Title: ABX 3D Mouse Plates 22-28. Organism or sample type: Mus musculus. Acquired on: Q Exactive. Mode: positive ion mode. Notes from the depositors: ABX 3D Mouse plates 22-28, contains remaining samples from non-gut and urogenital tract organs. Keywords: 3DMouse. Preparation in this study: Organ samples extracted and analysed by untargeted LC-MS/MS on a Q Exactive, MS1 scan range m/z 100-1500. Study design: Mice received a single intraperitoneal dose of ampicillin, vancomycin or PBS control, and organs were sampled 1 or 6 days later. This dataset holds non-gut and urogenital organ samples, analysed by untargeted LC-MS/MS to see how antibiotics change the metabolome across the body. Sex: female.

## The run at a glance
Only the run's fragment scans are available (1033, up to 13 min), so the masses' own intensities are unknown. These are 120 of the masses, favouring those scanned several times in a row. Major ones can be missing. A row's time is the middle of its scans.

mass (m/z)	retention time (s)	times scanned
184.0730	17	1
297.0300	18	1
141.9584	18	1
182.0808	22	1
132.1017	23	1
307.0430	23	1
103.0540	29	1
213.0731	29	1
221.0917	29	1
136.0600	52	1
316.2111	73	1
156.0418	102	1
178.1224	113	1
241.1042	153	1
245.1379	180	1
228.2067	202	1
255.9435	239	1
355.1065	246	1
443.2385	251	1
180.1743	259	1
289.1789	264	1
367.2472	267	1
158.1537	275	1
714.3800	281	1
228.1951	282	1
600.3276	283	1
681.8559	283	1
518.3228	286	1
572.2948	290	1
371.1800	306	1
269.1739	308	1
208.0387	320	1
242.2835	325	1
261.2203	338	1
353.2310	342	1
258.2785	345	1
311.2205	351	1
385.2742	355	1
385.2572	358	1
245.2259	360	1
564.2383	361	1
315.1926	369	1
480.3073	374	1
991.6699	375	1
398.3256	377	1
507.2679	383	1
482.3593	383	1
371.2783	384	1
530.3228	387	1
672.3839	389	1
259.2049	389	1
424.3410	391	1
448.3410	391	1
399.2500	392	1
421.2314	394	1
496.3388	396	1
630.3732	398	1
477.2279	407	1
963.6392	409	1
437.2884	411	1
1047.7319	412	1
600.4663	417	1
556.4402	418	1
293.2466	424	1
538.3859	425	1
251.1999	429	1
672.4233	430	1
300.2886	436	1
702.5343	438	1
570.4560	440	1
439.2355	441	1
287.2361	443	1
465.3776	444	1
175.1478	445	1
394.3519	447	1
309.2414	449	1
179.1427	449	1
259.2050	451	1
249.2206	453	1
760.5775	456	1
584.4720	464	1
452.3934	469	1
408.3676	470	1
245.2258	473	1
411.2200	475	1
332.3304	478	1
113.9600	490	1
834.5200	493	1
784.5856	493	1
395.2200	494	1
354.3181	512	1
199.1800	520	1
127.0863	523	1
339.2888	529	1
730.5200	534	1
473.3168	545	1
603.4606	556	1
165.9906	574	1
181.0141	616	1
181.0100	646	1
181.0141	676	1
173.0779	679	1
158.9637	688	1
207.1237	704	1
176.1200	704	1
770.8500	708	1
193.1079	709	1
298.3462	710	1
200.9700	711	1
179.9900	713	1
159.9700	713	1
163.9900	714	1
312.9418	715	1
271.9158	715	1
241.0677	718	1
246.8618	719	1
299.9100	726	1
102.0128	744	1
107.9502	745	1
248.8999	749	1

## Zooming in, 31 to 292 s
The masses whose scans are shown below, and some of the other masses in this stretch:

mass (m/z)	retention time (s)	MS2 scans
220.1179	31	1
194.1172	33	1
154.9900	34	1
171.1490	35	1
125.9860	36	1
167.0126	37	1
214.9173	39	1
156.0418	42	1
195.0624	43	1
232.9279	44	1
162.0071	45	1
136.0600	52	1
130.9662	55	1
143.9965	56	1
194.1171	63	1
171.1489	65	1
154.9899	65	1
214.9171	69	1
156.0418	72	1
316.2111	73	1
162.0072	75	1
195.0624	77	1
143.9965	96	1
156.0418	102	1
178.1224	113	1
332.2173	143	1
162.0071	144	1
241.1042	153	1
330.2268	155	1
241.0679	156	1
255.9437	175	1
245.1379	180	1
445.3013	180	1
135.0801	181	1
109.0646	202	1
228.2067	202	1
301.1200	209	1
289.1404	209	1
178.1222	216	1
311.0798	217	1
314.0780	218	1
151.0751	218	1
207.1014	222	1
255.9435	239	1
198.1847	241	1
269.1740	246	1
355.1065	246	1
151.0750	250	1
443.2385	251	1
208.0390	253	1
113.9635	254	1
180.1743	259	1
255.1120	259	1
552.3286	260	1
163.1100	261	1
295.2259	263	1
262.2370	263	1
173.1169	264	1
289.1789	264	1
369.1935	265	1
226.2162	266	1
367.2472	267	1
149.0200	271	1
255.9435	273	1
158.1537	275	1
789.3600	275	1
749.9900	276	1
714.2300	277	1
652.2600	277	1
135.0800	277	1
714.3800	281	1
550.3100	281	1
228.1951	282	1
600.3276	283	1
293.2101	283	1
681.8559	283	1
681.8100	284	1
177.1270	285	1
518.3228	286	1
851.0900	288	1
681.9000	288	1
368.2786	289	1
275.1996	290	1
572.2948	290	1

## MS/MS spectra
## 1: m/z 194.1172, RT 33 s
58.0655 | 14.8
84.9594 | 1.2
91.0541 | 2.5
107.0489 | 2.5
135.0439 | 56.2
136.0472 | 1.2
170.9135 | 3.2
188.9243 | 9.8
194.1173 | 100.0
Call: [M]+ of C11H16NO2; best candidate, uncertain: (4-carboxyphenyl)methyl-trimethylazanium, C[N+](C)(C)Cc1ccc(C(=O)O)cc1. (p = 0.56).
Structure candidates for C11H16NO2 [M]+, most likely first:
(4-carboxyphenyl)methyl-trimethylazanium, C[N+](C)(C)Cc1ccc(C(=O)O)cc1 0.56
(3-carboxyphenyl)methyl-trimethylazanium, C[N+](C)(C)Cc1cccc(C(=O)O)c1 0.06
none of these 0.38
Fragment ions:
58.0655 C3H8N+
91.0541 C7H7+
107.0489 C7H7O+ loss of C4H9NO
135.0439 C8H7O2+ loss of C3H9N
194.1173 C11H16NO2+ precursor

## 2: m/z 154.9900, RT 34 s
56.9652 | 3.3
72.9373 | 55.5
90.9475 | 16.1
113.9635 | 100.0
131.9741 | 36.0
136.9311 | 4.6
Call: Likely inorganic or metal-containing ion. (p = 0.80)

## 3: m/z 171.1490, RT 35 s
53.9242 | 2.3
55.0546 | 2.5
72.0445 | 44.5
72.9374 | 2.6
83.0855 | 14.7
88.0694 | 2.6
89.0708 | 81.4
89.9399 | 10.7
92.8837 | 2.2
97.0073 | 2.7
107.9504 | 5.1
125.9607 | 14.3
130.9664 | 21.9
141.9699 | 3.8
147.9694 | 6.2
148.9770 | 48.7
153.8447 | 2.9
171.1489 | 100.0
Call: [M+H]+ of C9H18N2O; best candidate, uncertain: 3-Cyclohexyl-1,1-dimethylurea, CN(C)C(=O)NC1CCCCC1. (p = 0.59).
Structure candidates for C9H18N2O [M+H]+, most likely first:
3-Cyclohexyl-1,1-dimethylurea, CN(C)C(=O)NC1CCCCC1 0.59
none of these 0.41
Fragment ions:
72.0445 C3H6NO+ loss of C6H13N
83.0855 C6H11+ loss of C3H8N2O
89.0708 C3H9N2O+ loss of C6H10
171.1489 C9H19N2O+ precursor

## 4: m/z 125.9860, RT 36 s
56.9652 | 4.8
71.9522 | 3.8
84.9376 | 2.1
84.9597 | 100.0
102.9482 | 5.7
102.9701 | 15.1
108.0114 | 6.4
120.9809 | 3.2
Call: Likely inorganic or metal-containing ion. (p = 0.80)

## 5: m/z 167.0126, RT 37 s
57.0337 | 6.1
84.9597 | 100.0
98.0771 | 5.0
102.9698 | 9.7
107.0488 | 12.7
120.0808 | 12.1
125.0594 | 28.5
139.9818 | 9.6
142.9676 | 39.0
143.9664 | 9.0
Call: Likely inorganic or metal-containing ion. A better scan would help confirm this. (p = 0.78)

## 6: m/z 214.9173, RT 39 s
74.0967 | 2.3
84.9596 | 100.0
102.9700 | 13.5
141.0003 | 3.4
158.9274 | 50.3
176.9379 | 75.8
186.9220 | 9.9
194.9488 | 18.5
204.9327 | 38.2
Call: Likely inorganic or metal-containing ion. (p = 0.80)

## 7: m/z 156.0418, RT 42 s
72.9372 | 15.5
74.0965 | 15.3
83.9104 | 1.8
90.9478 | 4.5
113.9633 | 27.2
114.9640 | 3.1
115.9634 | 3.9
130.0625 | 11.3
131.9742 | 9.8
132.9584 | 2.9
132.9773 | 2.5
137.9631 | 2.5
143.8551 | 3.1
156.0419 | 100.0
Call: Likely inorganic or metal-containing ion. A better scan would help confirm this. (p = 0.78)

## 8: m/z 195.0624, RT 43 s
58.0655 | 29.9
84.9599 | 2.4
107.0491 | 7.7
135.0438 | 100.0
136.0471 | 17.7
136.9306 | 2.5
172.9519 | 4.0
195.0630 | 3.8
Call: No confident match or formula.

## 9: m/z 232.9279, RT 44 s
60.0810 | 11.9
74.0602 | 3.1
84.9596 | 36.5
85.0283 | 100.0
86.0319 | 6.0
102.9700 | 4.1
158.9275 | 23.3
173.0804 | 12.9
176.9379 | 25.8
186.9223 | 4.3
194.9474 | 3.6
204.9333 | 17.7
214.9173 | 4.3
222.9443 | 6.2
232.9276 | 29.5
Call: Likely inorganic or metal-containing ion. (p = 0.80)

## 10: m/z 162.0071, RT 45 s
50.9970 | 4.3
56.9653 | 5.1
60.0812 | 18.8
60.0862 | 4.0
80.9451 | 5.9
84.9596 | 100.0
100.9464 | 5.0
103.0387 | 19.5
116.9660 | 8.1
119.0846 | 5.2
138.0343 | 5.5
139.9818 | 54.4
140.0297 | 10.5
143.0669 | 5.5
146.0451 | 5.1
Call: Likely inorganic or metal-containing ion. (p = 0.80)

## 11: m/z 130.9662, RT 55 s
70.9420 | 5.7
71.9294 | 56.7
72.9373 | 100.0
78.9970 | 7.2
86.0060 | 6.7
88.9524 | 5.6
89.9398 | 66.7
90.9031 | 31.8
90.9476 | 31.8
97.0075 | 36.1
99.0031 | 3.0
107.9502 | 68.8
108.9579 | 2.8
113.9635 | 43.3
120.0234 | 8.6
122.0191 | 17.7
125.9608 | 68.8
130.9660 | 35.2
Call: Probably not a sample metabolite as such: iron adduct ion, FeC2H5NO2+. (p = 0.97)

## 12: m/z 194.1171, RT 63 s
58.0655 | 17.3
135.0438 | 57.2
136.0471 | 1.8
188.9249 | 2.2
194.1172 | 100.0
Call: [M]+ of C11H16NO2; best candidate, uncertain: (4-carboxyphenyl)methyl-trimethylazanium, C[N+](C)(C)Cc1ccc(C(=O)O)cc1. (p = 0.58).
Structure candidates for C11H16NO2 [M]+, most likely first:
(4-carboxyphenyl)methyl-trimethylazanium, C[N+](C)(C)Cc1ccc(C(=O)O)cc1 0.58
(3-carboxyphenyl)methyl-trimethylazanium, C[N+](C)(C)Cc1cccc(C(=O)O)c1 0.06
none of these 0.36
Fragment ions:
58.0655 C3H8N+
135.0438 C8H7O2+ loss of C3H9N
194.1172 C11H16NO2+ precursor

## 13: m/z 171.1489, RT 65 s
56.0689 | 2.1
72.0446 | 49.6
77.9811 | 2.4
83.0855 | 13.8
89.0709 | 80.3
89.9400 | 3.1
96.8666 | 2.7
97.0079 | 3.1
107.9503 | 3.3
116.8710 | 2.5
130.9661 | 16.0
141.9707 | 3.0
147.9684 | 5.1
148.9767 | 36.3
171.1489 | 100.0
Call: [M+H]+ of C9H18N2O; best candidate, uncertain: 3-Cyclohexyl-1,1-dimethylurea, CN(C)C(=O)NC1CCCCC1. (p = 0.58).
Structure candidates for C9H18N2O [M+H]+, most likely first:
3-Cyclohexyl-1,1-dimethylurea, CN(C)C(=O)NC1CCCCC1 0.58
none of these 0.42
Fragment ions:
72.0446 C3H6NO+ loss of C6H13N
83.0855 C6H11+ loss of C3H8N2O
89.0709 C3H9N2O+ loss of C6H10
171.1489 C9H19N2O+ precursor

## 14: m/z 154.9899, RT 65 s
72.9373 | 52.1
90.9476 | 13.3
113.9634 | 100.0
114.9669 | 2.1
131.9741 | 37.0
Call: Likely inorganic or metal-containing ion. (p = 0.80)

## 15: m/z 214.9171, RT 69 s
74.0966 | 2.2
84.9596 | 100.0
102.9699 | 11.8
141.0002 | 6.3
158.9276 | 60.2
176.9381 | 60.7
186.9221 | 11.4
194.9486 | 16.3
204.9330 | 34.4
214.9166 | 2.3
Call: Likely inorganic or metal-containing ion. (p = 0.80)

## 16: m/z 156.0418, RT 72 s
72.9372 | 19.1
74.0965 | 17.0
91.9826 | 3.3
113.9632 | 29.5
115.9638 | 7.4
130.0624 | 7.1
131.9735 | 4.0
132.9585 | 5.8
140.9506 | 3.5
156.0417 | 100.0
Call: Likely inorganic or metal-containing ion. A better scan would help confirm this. (p = 0.78)

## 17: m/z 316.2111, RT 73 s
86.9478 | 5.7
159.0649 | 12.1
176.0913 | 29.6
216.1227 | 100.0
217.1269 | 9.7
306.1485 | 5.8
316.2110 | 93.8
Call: [M+H]+ of C16H29NO5; best candidate, uncertain: COC(=O)CCC(=O)OCCN1C(C)(C)CC(O)CC1(C)C. (p = 0.62).
Structure candidates for C16H29NO5 [M+H]+, most likely first:
COC(=O)CCC(=O)OCCN1C(C)(C)CC(O)CC1(C)C 0.62
C=C(CC(=O)OC)OOCCN1C(C)(C)CC(O)CC1(C)C 0.06
COC(=O)CCC(=O)OCCN1C(C)(C)CCC(O)C1(C)C 0.03
none of these 0.29
Fragment ions:
159.0649 C7H11O4+
176.0913 C7H14NO4+
216.1227 C10H18NO4+
316.2110 C16H30NO5+ precursor

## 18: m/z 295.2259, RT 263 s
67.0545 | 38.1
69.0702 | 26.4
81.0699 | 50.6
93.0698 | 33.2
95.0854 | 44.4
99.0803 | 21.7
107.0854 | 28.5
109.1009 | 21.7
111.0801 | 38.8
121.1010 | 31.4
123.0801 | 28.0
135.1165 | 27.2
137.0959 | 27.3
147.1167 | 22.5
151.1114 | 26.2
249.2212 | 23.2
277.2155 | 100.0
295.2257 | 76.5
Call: Ion formula C18H31O3+; adduct and structure open. (p = 1.00).
Fragment ions:
67.0545 C5H7+
69.0702 C5H9+
81.0699 C6H9+
93.0698 C7H9+
95.0854 C7H11+
99.0803 C6H11O+
107.0854 C8H11+
109.1009 C8H13+
111.0801 C7H11O+
121.1010 C9H13+
123.0801 C8H11O+
135.1165 C10H15+
137.0959 C9H13O+
147.1167 C11H15+
151.1114 C10H15O+
249.2212 C17H29O+ loss of CH2O2
277.2155 C18H29O2+ loss of H2O
295.2257 C18H31O3+ precursor

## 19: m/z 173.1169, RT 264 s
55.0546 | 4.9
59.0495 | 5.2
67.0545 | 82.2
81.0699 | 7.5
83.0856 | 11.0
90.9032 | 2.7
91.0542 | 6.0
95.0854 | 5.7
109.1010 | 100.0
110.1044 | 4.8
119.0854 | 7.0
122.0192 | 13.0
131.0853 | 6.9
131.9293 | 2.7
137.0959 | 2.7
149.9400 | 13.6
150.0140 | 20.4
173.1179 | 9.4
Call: Likely formula C9H16O3 ([M+H]+, ion C9H17O3+). (p = 0.94).
Structure candidates for C9H16O3 [M+H]+, most likely first:
FA 9:1+1O, O=CCCCCCCCC(=O)O 0.11
none of these 0.89
Fragment ions:
55.0546 C4H7+
59.0495 C3H7O+
67.0545 C5H7+
81.0699 C6H9+ loss of C3H8O3
83.0856 C6H11+ loss of C3H6O3
91.0542 C7H7+
95.0854 C7H11+ loss of C2H6O3
109.1010 C8H13+ loss of CH2O2 + H2O
119.0854 C9H11+ loss of 3 H2O
173.1179 C9H17O3+ precursor

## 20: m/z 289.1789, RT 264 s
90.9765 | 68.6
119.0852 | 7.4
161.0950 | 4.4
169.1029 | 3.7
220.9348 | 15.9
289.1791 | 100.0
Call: Ion formula C18H25O3+; adduct and structure open. A better scan would help confirm this.

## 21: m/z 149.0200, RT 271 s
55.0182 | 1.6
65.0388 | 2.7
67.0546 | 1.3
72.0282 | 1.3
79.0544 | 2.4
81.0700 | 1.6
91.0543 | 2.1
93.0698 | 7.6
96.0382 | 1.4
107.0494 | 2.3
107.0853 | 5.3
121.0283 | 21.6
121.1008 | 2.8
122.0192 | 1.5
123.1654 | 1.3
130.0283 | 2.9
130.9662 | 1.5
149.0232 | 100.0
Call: Ion formula C8H5O3+; adduct and structure open. (p = 0.91).
Fragment ions:
65.0388 C5H5+ loss of C3O3
121.0283 C7H5O2+ loss of CO
149.0232 C8H5O3+ precursor

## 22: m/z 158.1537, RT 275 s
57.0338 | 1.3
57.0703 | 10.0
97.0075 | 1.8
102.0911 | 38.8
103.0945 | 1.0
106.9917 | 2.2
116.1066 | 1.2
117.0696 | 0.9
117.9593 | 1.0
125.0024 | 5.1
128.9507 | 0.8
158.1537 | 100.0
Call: Likely formula C9H19NO ([M+H]+, ion C9H20NO+). (p = 0.96).
Fragment ions:
57.0703 C4H9+
102.0911 C5H12NO+ loss of C4H8
158.1537 C9H20NO+ precursor

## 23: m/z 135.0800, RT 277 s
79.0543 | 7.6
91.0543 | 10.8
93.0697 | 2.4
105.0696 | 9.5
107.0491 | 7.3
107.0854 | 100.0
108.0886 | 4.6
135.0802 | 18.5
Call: Likely formula C9H10O ([M+H]+, ion C9H11O+). (p = 0.88).
Structure candidates for C9H10O [M+H]+, most likely first:
3,4-Dimethylbenzaldehyde, Cc1ccc(C=O)cc1C 0.15
2,4-Dimethylbenzaldehyde, Cc1ccc(C=O)c(C)c1 0.07
3,5-Dimethylbenzaldehyde, Cc1cc(C)cc(C=O)c1 0.04
none of these 0.74
Fragment ions:
79.0543 C6H7+ loss of C3H4O
91.0543 C7H7+ loss of C2H4O
105.0696 C8H9+ loss of CH2O
107.0491 C7H7O+ loss of C2H4
107.0854 C8H11+ loss of CO
135.0802 C9H11O+ precursor

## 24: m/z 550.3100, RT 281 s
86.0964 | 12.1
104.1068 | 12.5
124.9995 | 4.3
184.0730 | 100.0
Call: Ion formula C26H49NO9P+; adduct and structure open. (p = 0.93).
Fragment ions:
86.0964 C5H12N+
104.1068 C5H14NO+
124.9995 C2H6O4P+
184.0730 C5H15NO4P+

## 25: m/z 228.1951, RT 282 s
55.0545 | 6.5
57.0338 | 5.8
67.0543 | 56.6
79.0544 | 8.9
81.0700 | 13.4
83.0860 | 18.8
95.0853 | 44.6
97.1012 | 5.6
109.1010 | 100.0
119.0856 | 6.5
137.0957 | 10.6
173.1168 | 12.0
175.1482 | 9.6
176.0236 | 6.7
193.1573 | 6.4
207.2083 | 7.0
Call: Ion formula C13H26NO2+; adduct and structure open. (p = 1.00).
Fragment ions:
55.0545 C4H7+
57.0338 C3H5O+
67.0543 C5H7+
79.0544 C6H7+
81.0700 C6H9+
83.0860 C6H11+
95.0853 C7H11+
97.1012 C7H13+
109.1010 C8H13+
119.0856 C9H11+
175.1482 C13H19+ loss of 2 H2O + NH3

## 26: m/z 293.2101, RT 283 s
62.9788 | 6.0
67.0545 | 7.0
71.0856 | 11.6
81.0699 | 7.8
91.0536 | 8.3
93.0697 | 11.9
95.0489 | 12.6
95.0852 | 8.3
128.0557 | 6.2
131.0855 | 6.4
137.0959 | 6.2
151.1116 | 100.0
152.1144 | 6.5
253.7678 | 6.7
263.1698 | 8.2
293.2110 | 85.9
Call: Ion formula C18H29O3+; adduct and structure open. (p = 1.00).
Structure candidates for C18H28O3 [M+H]+, most likely first:
CCCCCc1ccc(C=CCCCCCCC(=O)O)o1 (in silico) 0.12
none of these 0.88
Fragment ions:
67.0545 C5H7+
71.0856 C5H11+
81.0699 C6H9+
91.0536 C7H7+
93.0697 C7H9+
95.0489 C6H7O+
95.0852 C7H11+
131.0855 C10H11+
137.0959 C9H13O+
151.1116 C10H15O+
293.2110 C18H29O3+ precursor

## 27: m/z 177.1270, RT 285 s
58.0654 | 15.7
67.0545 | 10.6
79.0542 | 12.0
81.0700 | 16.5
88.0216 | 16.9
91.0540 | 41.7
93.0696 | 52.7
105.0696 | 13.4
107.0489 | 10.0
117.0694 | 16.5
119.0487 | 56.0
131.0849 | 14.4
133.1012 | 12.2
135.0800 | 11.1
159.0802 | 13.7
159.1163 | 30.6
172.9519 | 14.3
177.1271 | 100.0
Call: Ion formula C12H17O+; adduct and structure open. (p = 1.00).
Fragment ions:
67.0545 C5H7+
79.0542 C6H7+ loss of C6H10O
81.0700 C6H9+ loss of C6H8O
91.0540 C7H7+ loss of C5H10O
93.0696 C7H9+ loss of C5H8O
105.0696 C8H9+ loss of C4H8O
107.0489 C7H7O+ loss of C5H10
117.0694 C9H9+ loss of C3H8O
119.0487 C8H7O+ loss of C4H10
131.0849 C10H11+ loss of C2H6O
133.1012 C10H13+ loss of C2H4O
135.0800 C9H11O+ loss of C3H6
159.1163 C12H15+ loss of H2O
177.1271 C12H17O+ precursor

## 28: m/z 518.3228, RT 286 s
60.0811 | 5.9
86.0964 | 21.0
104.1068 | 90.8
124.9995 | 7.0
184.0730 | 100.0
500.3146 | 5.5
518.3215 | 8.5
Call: Lipid: LPC 18:3 (C26H48NO7P, [M+H]+).
Fragment ions:
60.0811 C3H10N+
86.0964 C5H12N+
104.1068 C5H14NO+
124.9995 C2H6O4P+
184.0730 C5H15NO4P+
500.3146 C26H47NO6P+ loss of H2O
518.3215 C26H49NO7P+ precursor

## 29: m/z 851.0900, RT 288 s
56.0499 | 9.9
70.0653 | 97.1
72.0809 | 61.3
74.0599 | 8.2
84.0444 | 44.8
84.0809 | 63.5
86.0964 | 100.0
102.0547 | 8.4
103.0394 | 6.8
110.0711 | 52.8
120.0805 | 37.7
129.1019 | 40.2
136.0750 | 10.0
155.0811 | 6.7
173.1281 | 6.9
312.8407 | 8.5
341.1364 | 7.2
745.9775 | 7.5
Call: Low-mass fragments fit 173.1281 C8H17N2O2+, 155.0811 C7H11N2O2+, 129.1019 C6H13N2O+, 120.0805 C8H10N+, 110.0711 C5H8N3+, 103.0394 C4H7O3+, 102.0547 C4H8NO2+, 86.0964 C5H12N+, 84.0809 C5H10N+, 84.0444 C4H6NO+, 74.0599 C3H8NO+, 72.0809 C4H10N+, 70.0653 C4H8N+, 56.0499 C3H6N+.

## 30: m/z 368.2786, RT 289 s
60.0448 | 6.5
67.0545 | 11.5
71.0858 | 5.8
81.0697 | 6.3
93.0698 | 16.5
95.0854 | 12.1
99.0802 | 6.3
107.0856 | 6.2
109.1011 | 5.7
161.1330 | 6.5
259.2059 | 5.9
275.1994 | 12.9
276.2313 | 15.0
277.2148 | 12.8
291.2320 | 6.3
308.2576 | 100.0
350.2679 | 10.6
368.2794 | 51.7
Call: Ion formula C21H38NO4+; adduct and structure open. (p = 1.00).
Fragment ions:
60.0448 C2H6NO+
67.0545 C5H7+
71.0858 C5H11+
81.0697 C6H9+
93.0698 C7H9+
95.0854 C7H11+
99.0802 C6H11O+
107.0856 C8H11+
109.1011 C8H13+
161.1330 C12H17+
259.2059 C18H27O+
275.1994 C18H27O2+
276.2313 C18H30NO+ loss of C3H8O3
277.2148 C18H29O2+ loss of C3H9NO2
291.2320 C19H31O2+ loss of C2H7NO2
308.2576 C19H34NO2+ loss of C2H4O2
350.2679 C21H36NO3+ loss of H2O
368.2794 C21H38NO4+ precursor

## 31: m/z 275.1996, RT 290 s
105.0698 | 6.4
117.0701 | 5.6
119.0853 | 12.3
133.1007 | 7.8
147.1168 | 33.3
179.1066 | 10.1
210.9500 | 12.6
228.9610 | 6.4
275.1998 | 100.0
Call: Ion formula C18H27O2+; adduct and structure open. (p = 0.99).
Fragment ions:
105.0698 C8H9+
117.0701 C9H9+
119.0853 C9H11+
133.1007 C10H13+
147.1168 C11H15+
179.1066 C11H15O2+ loss of C7H12
275.1998 C18H27O2+ precursor

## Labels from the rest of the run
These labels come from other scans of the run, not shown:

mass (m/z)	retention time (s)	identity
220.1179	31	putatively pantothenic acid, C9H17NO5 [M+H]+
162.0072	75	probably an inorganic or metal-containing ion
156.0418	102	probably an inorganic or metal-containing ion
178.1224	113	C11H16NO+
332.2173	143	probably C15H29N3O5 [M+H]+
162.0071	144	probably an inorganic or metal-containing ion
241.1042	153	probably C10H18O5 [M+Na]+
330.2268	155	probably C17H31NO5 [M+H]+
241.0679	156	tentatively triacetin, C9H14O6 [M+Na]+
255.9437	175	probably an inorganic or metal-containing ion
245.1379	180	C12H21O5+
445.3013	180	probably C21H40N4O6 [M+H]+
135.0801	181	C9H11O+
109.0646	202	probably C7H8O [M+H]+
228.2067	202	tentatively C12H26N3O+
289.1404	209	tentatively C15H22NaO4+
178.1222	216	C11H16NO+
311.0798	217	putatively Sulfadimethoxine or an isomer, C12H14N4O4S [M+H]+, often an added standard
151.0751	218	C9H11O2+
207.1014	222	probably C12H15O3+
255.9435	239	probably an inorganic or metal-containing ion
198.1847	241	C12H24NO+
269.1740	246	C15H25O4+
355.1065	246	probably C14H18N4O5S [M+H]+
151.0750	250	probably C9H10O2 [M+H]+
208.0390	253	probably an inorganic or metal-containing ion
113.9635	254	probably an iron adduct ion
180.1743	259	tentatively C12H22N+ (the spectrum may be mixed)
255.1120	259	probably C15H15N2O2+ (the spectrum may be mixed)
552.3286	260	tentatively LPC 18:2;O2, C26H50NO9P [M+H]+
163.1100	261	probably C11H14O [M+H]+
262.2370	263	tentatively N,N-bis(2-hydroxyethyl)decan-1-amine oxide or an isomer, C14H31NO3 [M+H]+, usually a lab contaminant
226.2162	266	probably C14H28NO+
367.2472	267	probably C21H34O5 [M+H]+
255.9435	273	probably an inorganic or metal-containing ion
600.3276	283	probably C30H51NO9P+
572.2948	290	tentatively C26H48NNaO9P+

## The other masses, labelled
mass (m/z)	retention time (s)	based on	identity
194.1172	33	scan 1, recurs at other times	tentatively (4-carboxyphenyl)methyl-trimethylazanium, C11H16NO2 [M]+, usually a lab contaminant (perhaps background, or a peak's tail)
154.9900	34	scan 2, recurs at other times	probably an inorganic or metal-containing ion (perhaps background, or a peak's tail)
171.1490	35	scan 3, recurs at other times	tentatively 3-Cyclohexyl-1,1-dimethylurea, C9H18N2O [M+H]+ (perhaps background, or a peak's tail)
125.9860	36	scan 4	probably an inorganic or metal-containing ion
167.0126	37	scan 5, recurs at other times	probably an inorganic or metal-containing ion (perhaps background, or a peak's tail)
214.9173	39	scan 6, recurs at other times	probably an inorganic or metal-containing ion (perhaps background, or a peak's tail)
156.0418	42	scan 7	probably an inorganic or metal-containing ion
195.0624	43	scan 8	not assigned
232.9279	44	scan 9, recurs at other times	probably an inorganic or metal-containing ion (perhaps background, or a peak's tail)
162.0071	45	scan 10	probably an inorganic or metal-containing ion
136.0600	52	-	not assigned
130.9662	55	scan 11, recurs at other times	probably an iron adduct ion (perhaps background, or a peak's tail)
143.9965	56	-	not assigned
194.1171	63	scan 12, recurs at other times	tentatively (4-carboxyphenyl)methyl-trimethylazanium, C11H16NO2 [M]+, usually a lab contaminant (perhaps background, or a peak's tail)
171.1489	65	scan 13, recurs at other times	tentatively 3-Cyclohexyl-1,1-dimethylurea, C9H18N2O [M+H]+ (perhaps background, or a peak's tail)
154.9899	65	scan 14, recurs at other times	probably an inorganic or metal-containing ion (perhaps background, or a peak's tail)
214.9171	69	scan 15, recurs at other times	probably an inorganic or metal-containing ion (perhaps background, or a peak's tail)
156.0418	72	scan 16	probably an inorganic or metal-containing ion
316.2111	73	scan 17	tentatively COC(=O)CCC(=O)OCCN1C(C)(C)CC(O)CC1(C)C, C16H29NO5 [M+H]+, usually a lab contaminant
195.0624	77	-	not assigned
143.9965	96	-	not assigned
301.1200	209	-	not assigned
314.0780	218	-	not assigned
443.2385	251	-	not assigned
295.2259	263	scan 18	C18H31O3+
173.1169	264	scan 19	probably C9H16O3 [M+H]+
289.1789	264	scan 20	probably C18H25O3+
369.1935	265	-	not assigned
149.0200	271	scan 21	C8H5O3+
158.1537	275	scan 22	probably C9H19NO [M+H]+
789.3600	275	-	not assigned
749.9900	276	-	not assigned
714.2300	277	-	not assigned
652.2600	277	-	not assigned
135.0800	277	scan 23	probably C9H10O [M+H]+
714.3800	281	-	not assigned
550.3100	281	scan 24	C26H49NO9P+
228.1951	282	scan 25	C13H26NO2+
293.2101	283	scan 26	C18H29O3+
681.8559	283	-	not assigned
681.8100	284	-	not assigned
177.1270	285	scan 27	C12H17O+
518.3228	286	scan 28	LPC 18:3, C26H48NO7P [M+H]+
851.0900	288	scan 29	not assigned
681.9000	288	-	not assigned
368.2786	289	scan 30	C21H38NO4+
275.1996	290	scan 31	C18H27O2+